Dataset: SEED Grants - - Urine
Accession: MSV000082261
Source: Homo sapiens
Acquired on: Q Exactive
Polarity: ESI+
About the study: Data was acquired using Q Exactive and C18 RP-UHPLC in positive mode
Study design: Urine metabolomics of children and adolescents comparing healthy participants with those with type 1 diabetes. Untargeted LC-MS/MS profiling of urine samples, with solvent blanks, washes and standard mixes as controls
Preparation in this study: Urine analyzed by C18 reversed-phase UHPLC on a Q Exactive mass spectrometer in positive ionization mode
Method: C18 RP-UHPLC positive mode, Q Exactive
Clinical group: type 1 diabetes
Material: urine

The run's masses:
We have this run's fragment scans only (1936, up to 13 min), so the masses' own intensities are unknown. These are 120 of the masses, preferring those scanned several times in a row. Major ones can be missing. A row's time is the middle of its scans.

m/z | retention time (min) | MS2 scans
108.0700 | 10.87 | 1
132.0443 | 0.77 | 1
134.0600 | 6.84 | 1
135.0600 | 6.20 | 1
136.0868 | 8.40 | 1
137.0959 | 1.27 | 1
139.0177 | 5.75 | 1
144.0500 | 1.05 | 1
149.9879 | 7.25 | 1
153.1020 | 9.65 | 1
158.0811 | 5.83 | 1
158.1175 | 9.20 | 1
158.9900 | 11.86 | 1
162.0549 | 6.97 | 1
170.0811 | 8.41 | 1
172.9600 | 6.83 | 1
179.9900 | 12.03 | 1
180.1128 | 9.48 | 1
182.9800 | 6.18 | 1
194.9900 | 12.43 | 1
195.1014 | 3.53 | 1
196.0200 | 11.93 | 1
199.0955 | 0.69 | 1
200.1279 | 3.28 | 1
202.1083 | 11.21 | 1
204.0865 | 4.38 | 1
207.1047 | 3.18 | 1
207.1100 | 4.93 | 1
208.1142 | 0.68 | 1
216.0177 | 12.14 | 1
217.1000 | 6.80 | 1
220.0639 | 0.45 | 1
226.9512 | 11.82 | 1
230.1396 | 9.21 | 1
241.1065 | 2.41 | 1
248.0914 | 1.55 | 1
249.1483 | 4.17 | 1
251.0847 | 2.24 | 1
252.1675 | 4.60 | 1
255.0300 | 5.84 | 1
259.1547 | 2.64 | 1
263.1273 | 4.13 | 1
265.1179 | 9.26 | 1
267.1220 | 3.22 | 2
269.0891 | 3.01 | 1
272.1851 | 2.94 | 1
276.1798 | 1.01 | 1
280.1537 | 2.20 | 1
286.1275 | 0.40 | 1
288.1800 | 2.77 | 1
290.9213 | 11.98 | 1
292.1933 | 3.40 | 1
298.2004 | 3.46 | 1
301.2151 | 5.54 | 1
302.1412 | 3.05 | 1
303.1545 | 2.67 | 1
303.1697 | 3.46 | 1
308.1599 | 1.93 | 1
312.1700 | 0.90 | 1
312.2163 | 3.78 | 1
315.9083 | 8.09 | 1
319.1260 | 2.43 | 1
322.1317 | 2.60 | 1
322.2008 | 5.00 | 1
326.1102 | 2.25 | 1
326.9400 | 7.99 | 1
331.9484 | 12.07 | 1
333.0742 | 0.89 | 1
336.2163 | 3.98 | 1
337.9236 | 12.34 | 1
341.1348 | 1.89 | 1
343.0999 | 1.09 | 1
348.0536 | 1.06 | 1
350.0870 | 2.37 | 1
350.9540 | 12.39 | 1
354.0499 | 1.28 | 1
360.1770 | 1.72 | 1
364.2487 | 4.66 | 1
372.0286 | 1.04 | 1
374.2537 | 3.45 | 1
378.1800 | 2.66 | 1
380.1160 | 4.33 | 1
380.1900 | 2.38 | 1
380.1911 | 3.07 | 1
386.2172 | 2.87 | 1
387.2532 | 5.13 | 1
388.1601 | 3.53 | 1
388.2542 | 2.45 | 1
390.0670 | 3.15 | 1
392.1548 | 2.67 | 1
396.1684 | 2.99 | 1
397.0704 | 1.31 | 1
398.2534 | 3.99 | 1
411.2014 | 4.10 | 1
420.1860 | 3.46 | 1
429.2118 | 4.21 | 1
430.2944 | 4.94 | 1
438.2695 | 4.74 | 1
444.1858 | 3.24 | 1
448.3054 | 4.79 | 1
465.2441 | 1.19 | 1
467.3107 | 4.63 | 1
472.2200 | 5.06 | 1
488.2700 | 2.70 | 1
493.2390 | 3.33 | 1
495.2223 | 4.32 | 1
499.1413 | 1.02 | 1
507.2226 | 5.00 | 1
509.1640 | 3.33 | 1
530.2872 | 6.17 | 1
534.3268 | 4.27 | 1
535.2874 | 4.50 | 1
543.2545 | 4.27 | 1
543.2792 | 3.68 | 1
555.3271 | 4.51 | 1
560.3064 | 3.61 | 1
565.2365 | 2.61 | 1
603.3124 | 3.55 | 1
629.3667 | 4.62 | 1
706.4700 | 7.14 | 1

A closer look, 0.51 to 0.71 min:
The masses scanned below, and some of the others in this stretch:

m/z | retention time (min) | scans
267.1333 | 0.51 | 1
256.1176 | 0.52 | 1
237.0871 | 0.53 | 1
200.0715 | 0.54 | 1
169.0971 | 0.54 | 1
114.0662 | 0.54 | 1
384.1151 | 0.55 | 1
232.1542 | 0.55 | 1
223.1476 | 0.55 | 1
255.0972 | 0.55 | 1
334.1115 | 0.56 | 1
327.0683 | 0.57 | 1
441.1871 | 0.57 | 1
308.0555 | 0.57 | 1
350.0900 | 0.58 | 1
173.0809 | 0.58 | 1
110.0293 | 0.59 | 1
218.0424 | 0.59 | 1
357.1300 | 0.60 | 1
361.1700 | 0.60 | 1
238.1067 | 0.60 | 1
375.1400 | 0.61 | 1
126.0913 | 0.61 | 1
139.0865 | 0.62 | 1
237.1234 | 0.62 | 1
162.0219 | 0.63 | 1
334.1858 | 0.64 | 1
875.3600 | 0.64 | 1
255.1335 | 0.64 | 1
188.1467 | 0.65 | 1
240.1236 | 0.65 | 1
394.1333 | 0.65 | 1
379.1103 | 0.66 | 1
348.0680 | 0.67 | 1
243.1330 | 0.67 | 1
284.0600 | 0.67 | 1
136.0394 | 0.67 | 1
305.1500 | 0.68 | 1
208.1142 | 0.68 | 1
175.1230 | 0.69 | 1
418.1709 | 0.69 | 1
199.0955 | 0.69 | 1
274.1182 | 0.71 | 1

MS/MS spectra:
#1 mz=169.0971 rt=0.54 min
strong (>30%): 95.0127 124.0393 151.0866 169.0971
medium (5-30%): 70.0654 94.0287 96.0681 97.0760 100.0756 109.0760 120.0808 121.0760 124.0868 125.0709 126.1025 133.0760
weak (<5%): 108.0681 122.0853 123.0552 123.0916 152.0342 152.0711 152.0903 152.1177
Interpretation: C8H13N2O2+; most likely C8H12N2O2 as [M+H]+. No structure assigned. (p = 0.86).
Fragment ions: 169.0971 = C8H13N2O2+ precursor; 151.0866 = C8H11N2O+ (loss of H2O); 133.0760 = C8H9N2+ (loss of 2 H2O); 125.0709 = C6H9N2O+ (loss of C2H4O); 124.0393 = C6H6NO2+ (loss of C2H7N); 121.0760 = C7H9N2+ (loss of CH4O2); 109.0760 = C6H9N2+ (loss of C2H4O2); 100.0756 = C5H10NO+ (loss of C3H3NO); 97.0760 = C5H9N2+ (loss of C3H4O2); 95.0127 = C5H3O2+ (loss of C3H10N2); 94.0287 = C5H4NO+ (loss of C3H9NO); 70.0654 = C4H8N+ (loss of C4H5NO2)

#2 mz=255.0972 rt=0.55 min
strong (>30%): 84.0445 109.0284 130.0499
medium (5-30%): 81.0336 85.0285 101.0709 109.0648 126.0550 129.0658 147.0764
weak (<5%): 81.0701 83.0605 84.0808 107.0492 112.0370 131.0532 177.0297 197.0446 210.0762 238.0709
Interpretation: Level 3: related to the [M+H]+ ion of a known compound, CC=CC=CC(=O)NC(CCC(N)=O)C(=O)O, with +O -H2 (+13.9793 Da). Ion C11H15N2O5+, neutral C11H14N2O5. Probably CH2 oxidized to a carbonyl; the site is not known. The formula is firmer than the structure.
Fragment ions: 238.0709 = C11H12NO5+ (loss of NH3); 210.0762 = C10H12NO4+ (loss of CH3NO); 147.0764 = C5H11N2O3+; 130.0499 = C5H8NO3+; 129.0658 = C5H9N2O2+; 126.0550 = C6H8NO2+; 109.0648 = C7H9O+; 109.0284 = C6H5O2+; 101.0709 = C4H9N2O+; 85.0285 = C4H5O2+; 84.0445 = C4H6NO+; 83.0605 = C4H7N2+; 81.0701 = C6H9+; 81.0336 = C5H5O+

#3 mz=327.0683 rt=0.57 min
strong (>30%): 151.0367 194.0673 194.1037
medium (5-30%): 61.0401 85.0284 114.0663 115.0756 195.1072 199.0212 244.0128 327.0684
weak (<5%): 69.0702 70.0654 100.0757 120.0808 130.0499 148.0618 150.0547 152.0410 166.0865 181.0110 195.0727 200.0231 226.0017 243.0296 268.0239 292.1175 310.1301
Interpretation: C12H16NaO9+; most likely C12H16O9 as [M+Na]+. No structure assigned. (p = 0.96). Likely class: Organooxygen compounds.
Fragment ions: 327.0684 = C12H16NaO9+ precursor; 199.0212 = C6H8NaO6+; 151.0367 = C6H8NaO3+; 115.0756 = C6H11O2+; 85.0284 = C4H5O2+
Chance of each structure for C12H16O9 [M+Na]+: CC1=C(OC2OC(C(=O)O)C(O)C(O)C2O)C(=O)C(C)O1 (in silico), p=11%; none of these, p=89%

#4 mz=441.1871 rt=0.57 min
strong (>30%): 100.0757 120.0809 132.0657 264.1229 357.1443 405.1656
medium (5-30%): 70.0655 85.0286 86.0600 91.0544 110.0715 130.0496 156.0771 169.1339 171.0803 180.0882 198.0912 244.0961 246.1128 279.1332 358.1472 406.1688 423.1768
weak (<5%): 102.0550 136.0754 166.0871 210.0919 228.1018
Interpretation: C20H29N2O9+; most likely C20H28N2O9 as [M+H]+. No structure assigned. (p = 0.96). Likely class: Carboxylic acids and derivatives.
Fragment ions: 423.1768 = C20H27N2O8+ (loss of H2O); 405.1656 = C20H25N2O7+ (loss of 2 H2O); 357.1443 = C19H21N2O5+; 279.1332 = C14H19N2O4+; 264.1229 = C14H18NO4+; 246.1128 = C14H16NO3+; 244.0961 = C14H14NO3+; 228.1018 = C14H14NO2+; 210.0919 = C14H12NO+; 198.0912 = C13H12NO+; 171.0803 = C12H11O+; 169.1339 = C9H17N2O+; 166.0871 = C9H12NO2+; 136.0754 = C8H10NO+; 132.0657 = C5H10NO3+; 130.0496 = C5H8NO3+; 120.0809 = C8H10N+; 102.0550 = C4H8NO2+; 100.0757 = C5H10NO+; 91.0544 = C7H7+; 86.0600 = C4H8NO+; 85.0286 = C4H5O2+; 70.0655 = C4H8N+
Chance of each structure for C20H28N2O9 [M+H]+: O=C(CNC(Cc1ccccc1)C(=O)N1CC(O)CC1C(=O)O)C(O)C(O)C(O)CO (in silico), p=19%; none of these, p=81%

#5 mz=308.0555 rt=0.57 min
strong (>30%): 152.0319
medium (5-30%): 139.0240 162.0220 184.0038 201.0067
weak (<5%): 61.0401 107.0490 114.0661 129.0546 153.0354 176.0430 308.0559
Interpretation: C12H15NNaO5S+; most likely C12H15NO5S as [M+Na]+. No structure assigned. (p = 0.96). Likely class: Carboxylic acids and derivatives.
Fragment ions: 308.0559 = C12H15NNaO5S+ precursor; 184.0038 = C5H7NNaO3S+; 162.0220 = C5H8NO3S+; 152.0319 = C5H7NNaO3+
Chance of each structure for C12H15NO5S [M+Na]+: CC(=O)NC(C[S+]([O-])Cc1ccccc1O)C(=O)O (in silico), p=7%; CC(=O)NC(CS(=O)Cc1cccc(O)c1)C(=O)O, p=7%; none of these, p=86%

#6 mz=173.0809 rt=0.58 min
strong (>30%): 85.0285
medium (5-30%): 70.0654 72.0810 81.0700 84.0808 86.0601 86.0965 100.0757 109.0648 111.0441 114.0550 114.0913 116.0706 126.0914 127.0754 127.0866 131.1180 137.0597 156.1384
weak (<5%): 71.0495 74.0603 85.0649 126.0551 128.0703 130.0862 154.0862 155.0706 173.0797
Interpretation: Ion formula C8H13O4+; adduct and structure open. May be an in-source fragment. (p = 0.93).
Fragment ions: 173.0797 = C8H13O4+ precursor; 155.0706 = C8H11O3+ (loss of H2O); 137.0597 = C8H9O2+ (loss of 2 H2O); 127.0754 = C7H11O2+ (loss of CH2O2); 111.0441 = C6H7O2+ (loss of C2H6O2); 109.0648 = C7H9O+ (loss of CH2O2 + H2O); 85.0649 = C5H9O+ (loss of C3H4O3); 85.0285 = C4H5O2+ (loss of C4H8O2); 81.0700 = C6H9+ (loss of C2H4O4); 71.0495 = C4H7O+

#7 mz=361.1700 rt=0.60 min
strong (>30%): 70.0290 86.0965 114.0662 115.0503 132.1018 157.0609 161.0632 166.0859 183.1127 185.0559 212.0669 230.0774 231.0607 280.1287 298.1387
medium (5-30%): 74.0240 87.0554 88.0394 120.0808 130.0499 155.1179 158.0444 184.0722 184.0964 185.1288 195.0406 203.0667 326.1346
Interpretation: C14H25N4O7+; most likely C14H24N4O7 as [M+H]+. No structure assigned. (p = 0.99).
Fragment ions: 326.1346 = C14H20N3O6+ (loss of H2O + NH3); 298.1387 = C13H20N3O5+ (loss of CH5NO2); 280.1287 = C13H18N3O4+; 231.0607 = C8H11N2O6+; 230.0774 = C8H12N3O5+; 212.0669 = C8H10N3O4+; 203.0667 = C7H11N2O5+; 195.0406 = C8H7N2O4+; 185.1288 = C9H17N2O2+; 185.0559 = C7H9N2O4+; 184.0964 = C9H14NO3+; 183.1127 = C9H15N2O2+; 166.0859 = C9H12NO2+; 158.0444 = C6H8NO4+; 157.0609 = C6H9N2O3+; 155.1179 = C8H15N2O+; 132.1018 = C6H14NO2+; 130.0499 = C5H8NO3+; 120.0808 = C8H10N+; 115.0503 = C4H7N2O2+; 114.0662 = C4H8N3O+; 88.0394 = C3H6NO2+; 87.0554 = C3H7N2O+; 86.0965 = C5H12N+; 74.0240 = C2H4NO2+; 70.0290 = C3H4NO+

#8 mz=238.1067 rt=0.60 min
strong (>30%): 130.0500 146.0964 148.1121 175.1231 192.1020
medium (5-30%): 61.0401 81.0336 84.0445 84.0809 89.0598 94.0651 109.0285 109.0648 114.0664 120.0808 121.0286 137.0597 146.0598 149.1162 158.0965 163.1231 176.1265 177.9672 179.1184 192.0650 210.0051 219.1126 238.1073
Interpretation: C12H16NO4+; most likely C12H15NO4 as [M+H]+. No structure assigned. (p = 0.95). Likely class: Carboxylic acids and derivatives.
Fragment ions: 238.1073 = C12H16NO4+ precursor; 192.1020 = C11H14NO2+ (loss of CH2O2); 192.0650 = C10H10NO3+ (loss of C2H6O); 158.0965 = C11H12N+ (loss of CH4O4); 148.1121 = C10H14N+ (loss of C2H2O4); 146.0964 = C10H12N+ (loss of C2H4O4); 146.0598 = C9H8NO+ (loss of C3H8O3); 137.0597 = C8H9O2+; 130.0500 = C5H8NO3+; 121.0286 = C7H5O2+; 120.0808 = C8H10N+; 109.0648 = C7H9O+; 109.0285 = C6H5O2+; 94.0651 = C6H8N+; 89.0598 = C4H9O2+; 84.0809 = C5H10N+; 84.0445 = C4H6NO+; 81.0336 = C5H5O+

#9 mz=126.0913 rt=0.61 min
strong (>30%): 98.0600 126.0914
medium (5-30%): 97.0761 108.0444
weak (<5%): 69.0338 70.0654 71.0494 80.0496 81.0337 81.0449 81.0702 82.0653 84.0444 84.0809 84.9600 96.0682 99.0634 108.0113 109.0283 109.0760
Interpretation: Ion formula C7H12NO+; adduct and structure open. May be an in-source fragment. (p = 0.99).
Fragment ions: 126.0914 = C7H12NO+ precursor; 98.0600 = C5H8NO+ (loss of C2H4); 84.0809 = C5H10N+ (loss of C2H2O); 84.0444 = C4H6NO+ (loss of C3H6); 81.0702 = C6H9+ (loss of CH3NO); 81.0337 = C5H5O+ (loss of C2H7N); 80.0496 = C5H6N+ (loss of C2H6O); 70.0654 = C4H8N+ (loss of C3H4O); 69.0338 = C4H5O+ (loss of C3H7N)

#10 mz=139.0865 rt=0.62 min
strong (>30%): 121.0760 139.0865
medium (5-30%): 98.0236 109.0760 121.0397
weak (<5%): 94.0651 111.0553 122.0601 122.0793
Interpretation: C7H11N2O+; most likely C7H10N2O as [M+H]+. No structure assigned. (p = 0.80).
Fragment ions: 139.0865 = C7H11N2O+ precursor; 122.0601 = C7H8NO+ (loss of NH3); 121.0760 = C7H9N2+ (loss of H2O); 109.0760 = C6H9N2+ (loss of CH2O)

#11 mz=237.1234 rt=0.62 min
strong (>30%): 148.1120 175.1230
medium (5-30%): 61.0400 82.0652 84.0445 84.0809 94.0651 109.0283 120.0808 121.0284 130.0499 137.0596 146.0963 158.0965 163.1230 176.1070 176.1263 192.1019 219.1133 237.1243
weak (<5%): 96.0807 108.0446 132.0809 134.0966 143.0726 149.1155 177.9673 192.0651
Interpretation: Ion formula C12H17N2O3+; adduct and structure open. (p = 1.00).
Fragment ions: 237.1243 = C12H17N2O3+ precursor; 219.1133 = C12H15N2O2+ (loss of H2O); 192.1019 = C11H14NO2+ (loss of CH3NO); 176.1070 = C11H14NO+ (loss of CH3NO2); 175.1230 = C11H15N2+ (loss of CH2O3); 163.1230 = C10H15N2+ (loss of C2H2O3); 158.0965 = C11H12N+ (loss of CH5NO3); 148.1120 = C10H14N+ (loss of C2H3NO3); 146.0963 = C10H12N+ (loss of C2H5NO3); 137.0596 = C8H9O2+; 130.0499 = C5H8NO3+; 121.0284 = C7H5O2+; 120.0808 = C8H10N+; 109.0283 = C6H5O2+; 94.0651 = C6H8N+; 84.0809 = C5H10N+; 84.0445 = C4H6NO+; 82.0652 = C5H8N+
Chance of each structure for C12H18N2O4 [M+H-H2O]+: pyrraline, NC(CCCCn1c(C=O)ccc1CO)C(=O)O, p=25%; none of these, p=75%

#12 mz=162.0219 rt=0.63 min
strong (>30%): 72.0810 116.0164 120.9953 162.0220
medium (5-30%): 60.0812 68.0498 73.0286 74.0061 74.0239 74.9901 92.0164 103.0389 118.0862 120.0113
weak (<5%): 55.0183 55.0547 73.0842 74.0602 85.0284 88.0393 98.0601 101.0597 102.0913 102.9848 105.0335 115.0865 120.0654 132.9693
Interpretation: Ion formula C5H8NO3S+; adduct and structure open. (p = 0.98).
Fragment ions: 162.0220 = C5H8NO3S+ precursor; 120.9953 = C3H5O3S+ (loss of C2H3N); 120.0113 = C3H6NO2S+ (loss of C2H2O); 116.0164 = C4H6NOS+ (loss of CH2O2); 103.0389 = C4H7O3+ (loss of CHNS); 102.9848 = C3H3O2S+ (loss of C2H5NO); 92.0164 = C2H6NOS+ (loss of C3H2O2); 85.0284 = C4H5O2+ (loss of CH3NOS); 74.9901 = C2H3OS+ (loss of C3H5NO2); 74.0239 = C2H4NO2+ (loss of C3H4OS); 74.0061 = C2H4NS+ (loss of C3H4O3); 73.0286 = C3H5O2+ (loss of C2H3NOS); 68.0498 = C4H6N+ (loss of CH2O3S); 55.0547 = C4H7+
Chance of each structure for C5H9NO4S [M+H-H2O]+: N-acetyl-S-hydroxy-cysteine, CC(=O)NC(CSO)C(=O)O, p=6%; S-carboxymethyl-l-cysteine, NC(CSCC(=O)O)C(=O)O, p=6%; none of these, p=88%

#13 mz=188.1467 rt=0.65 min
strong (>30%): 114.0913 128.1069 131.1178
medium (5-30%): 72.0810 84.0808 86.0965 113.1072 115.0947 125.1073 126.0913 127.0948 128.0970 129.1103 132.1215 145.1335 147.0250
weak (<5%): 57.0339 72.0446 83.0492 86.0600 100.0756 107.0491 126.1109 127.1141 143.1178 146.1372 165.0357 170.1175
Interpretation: Fragments with one fitting formula: 86.0965 C5H12N+, 84.0808 C5H10N+, 72.0810 C4H10N+.

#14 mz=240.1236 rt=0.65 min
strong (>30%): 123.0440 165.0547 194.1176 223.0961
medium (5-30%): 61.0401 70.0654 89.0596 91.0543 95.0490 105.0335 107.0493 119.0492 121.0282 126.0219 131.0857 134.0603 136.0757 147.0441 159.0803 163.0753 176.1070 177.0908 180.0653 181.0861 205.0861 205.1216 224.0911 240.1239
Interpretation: C12H18NO4+; most likely C12H17NO4 as [M+H]+. No structure assigned. (p = 0.87). Likely class: Carboxylic acids and derivatives.
Fragment ions: 240.1239 = C12H18NO4+ precursor; 224.0911 = C11H14NO4+ (loss of CH4); 223.0961 = C12H15O4+ (loss of NH3); 205.0861 = C12H13O3+ (loss of H2O + NH3); 194.1176 = C11H16NO2+ (loss of CH2O2); 181.0861 = C10H13O3+ (loss of C2H5NO); 180.0653 = C9H10NO3+ (loss of C3H8O); 177.0908 = C11H13O2+ (loss of CH5NO2); 176.1070 = C11H14NO+ (loss of CH2O2 + H2O); 165.0547 = C9H9O3+ (loss of C3H9NO); 163.0753 = C10H11O2+ (loss of C2H7NO2); 159.0803 = C11H11O+; 147.0441 = C9H7O2+; 136.0757 = C8H10NO+; 134.0603 = C8H8NO+; 131.0857 = C10H11+; 123.0440 = C7H7O2+; 121.0282 = C7H5O2+; 119.0492 = C8H7O+; 107.0493 = C7H7O+; 105.0335 = C7H5O+; 95.0490 = C6H7O+; 91.0543 = C7H7+; 89.0596 = C4H9O2+; 70.0654 = C4H8N+

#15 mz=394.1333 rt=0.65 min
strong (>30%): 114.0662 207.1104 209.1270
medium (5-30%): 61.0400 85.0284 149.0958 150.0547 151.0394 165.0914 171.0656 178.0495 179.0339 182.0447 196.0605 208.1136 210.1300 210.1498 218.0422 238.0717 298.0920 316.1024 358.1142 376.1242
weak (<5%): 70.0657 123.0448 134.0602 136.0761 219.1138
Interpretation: Fragments with one fitting formula: 165.0914 C10H13O2+, 114.0662 C4H8N3O+, 85.0284 C4H5O2+.

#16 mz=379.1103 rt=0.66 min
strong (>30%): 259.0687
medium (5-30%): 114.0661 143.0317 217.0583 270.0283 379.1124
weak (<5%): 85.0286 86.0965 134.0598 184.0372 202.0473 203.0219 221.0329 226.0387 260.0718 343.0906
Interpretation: C15H20N2NaO8+; most likely C15H20N2O8 as [M+Na]+. No structure assigned. (p = 0.96).
Fragment ions: 379.1124 = C15H20N2NaO8+ precursor; 259.0687 = C11H12N2NaO4+; 217.0583 = C9H10N2NaO3+; 143.0317 = C4H8NaO4+

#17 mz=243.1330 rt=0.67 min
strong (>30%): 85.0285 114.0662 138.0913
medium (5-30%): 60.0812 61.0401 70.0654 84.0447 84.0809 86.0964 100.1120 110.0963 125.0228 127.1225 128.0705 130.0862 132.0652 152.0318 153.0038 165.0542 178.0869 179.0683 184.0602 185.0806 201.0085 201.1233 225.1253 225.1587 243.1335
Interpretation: C11H19N2O4+; most likely C11H18N2O4 as [M+H]+. No structure assigned. (p = 0.77). Likely class: Carboxylic acids and derivatives.
Fragment ions: 243.1335 = C11H19N2O4+ precursor; 201.1233 = C9H17N2O3+ (loss of C2H2O); 185.0806 = C9H13O4+ (loss of C2H6N2); 184.0602 = C8H10NO4+ (loss of C3H9N); 178.0869 = C10H12NO2+; 165.0542 = C9H9O3+; 138.0913 = C8H12NO+; 132.0652 = C5H10NO3+; 130.0862 = C6H12NO2+; 128.0705 = C6H10NO2+; 127.1225 = C7H15N2+; 125.0228 = C6H5O3+; 110.0963 = C7H12N+; 100.1120 = C6H14N+; 86.0964 = C5H12N+; 85.0285 = C4H5O2+; 84.0809 = C5H10N+; 84.0447 = C4H6NO+; 70.0654 = C4H8N+; 60.0812 = C3H10N+
Chance of each structure for C11H18N2O4 [M+H]+: Naepl, CC(=O)NC(CCCCNC=CC=O)C(=O)O, p=43%; none of these, p=57%

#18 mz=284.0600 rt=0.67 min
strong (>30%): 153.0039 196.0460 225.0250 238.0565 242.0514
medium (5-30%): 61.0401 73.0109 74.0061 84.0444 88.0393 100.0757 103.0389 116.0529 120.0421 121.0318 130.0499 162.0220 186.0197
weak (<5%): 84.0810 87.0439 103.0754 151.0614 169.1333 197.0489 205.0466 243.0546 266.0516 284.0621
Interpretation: C9H18NO5S2+; most likely C9H17NO5S2 as [M+H]+. No structure assigned. (p = 0.99). Likely class: Carboxylic acids and derivatives.
Fragment ions: 284.0621 = C9H18NO5S2+ precursor; 242.0514 = C7H16NO4S2+ (loss of C2H2O); 238.0565 = C8H16NO3S2+ (loss of CH2O2); 225.0250 = C7H13O4S2+ (loss of C2H5NO); 196.0460 = C6H14NO2S2+ (loss of C3H4O3); 162.0220 = C5H8NO3S+; 153.0039 = C4H9O2S2+; 151.0614 = C6H15S2+; 130.0499 = C5H8NO3+; 121.0318 = C4H9O2S+; 116.0529 = C5H10NS+; 103.0389 = C4H7O3+; 100.0757 = C5H10NO+; 88.0393 = C3H6NO2+; 84.0444 = C4H6NO+; 74.0061 = C2H4NS+; 73.0109 = C3H5S+
Chance of each structure for C9H17NO5S2 [M+H]+: CC(=O)NC(CSCCCS(C)(=O)=O)C(=O)O (in silico), p=13%; 2-acetamido-3-(2-ethylsulfonylethylsulfanyl)propanoic acid, CCS(=O)(=O)CCSCC(NC(C)=O)C(=O)O, p=6%; none of these, p=81%

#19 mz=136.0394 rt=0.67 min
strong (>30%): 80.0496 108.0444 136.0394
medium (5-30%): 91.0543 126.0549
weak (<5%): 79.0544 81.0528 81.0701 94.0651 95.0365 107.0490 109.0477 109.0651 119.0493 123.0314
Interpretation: Ion formula C7H6NO2+; adduct and structure open. (p = 1.00). Likely class: Benzene and substituted derivatives.
Fragment ions: 136.0394 = C7H6NO2+ precursor; 108.0444 = C6H6NO+ (loss of CO); 80.0496 = C5H6N+ (loss of C2O2)

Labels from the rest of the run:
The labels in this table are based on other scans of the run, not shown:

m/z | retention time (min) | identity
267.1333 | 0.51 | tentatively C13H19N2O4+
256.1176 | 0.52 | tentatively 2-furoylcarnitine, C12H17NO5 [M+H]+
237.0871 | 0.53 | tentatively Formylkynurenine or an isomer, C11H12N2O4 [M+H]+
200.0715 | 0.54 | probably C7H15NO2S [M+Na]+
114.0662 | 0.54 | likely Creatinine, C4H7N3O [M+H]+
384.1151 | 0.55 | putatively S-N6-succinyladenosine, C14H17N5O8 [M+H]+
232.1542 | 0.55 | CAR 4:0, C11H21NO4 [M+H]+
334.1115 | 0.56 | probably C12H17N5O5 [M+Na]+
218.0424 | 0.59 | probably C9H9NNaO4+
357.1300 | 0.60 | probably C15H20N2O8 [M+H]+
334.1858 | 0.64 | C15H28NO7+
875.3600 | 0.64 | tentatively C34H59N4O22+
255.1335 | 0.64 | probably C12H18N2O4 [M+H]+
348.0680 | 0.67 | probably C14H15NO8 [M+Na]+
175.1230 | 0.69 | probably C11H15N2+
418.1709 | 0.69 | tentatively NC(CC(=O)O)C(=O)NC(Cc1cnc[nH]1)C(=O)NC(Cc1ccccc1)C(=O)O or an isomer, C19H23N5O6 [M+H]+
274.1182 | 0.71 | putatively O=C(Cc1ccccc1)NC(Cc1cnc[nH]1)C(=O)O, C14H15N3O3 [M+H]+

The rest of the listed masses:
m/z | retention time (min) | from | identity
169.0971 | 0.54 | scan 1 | probably C8H12N2O2 [M+H]+
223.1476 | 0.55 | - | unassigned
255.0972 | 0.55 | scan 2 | probably C11H14N2O5 [M+H]+
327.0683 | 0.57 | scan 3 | probably C12H16O9 [M+Na]+
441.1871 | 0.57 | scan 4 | probably C20H28N2O9 [M+H]+
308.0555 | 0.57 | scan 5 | probably C12H15NO5S [M+Na]+
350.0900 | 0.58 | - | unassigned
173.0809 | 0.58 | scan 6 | C8H13O4+
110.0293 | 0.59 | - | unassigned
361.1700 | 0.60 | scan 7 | probably C14H24N4O7 [M+H]+
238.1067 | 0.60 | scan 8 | probably C12H15NO4 [M+H]+
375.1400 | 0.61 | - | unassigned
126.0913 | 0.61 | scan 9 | C7H12NO+
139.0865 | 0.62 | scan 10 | probably C7H10N2O [M+H]+
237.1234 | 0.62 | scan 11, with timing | probably [M+H-H2O]+ of the molecule that gives 255.1335 (C12H18N2O4)
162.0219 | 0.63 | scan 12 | C5H8NO3S+
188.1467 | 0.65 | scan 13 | unassigned
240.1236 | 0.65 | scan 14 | probably C12H17NO4 [M+H]+
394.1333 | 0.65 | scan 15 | unassigned
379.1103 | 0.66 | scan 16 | probably C15H20N2O8 [M+Na]+
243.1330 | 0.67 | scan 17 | probably C11H18N2O4 [M+H]+
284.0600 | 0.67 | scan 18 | probably C9H17NO5S2 [M+H]+
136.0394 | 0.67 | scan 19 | C7H6NO2+
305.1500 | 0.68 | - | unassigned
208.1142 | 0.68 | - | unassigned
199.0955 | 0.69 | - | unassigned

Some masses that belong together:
- At 0.64 min, 2 masses probably come from one molecule, C12H18N2O4: 255.1335 [M+H]+ and 237.1234 [M+H-H2O]+.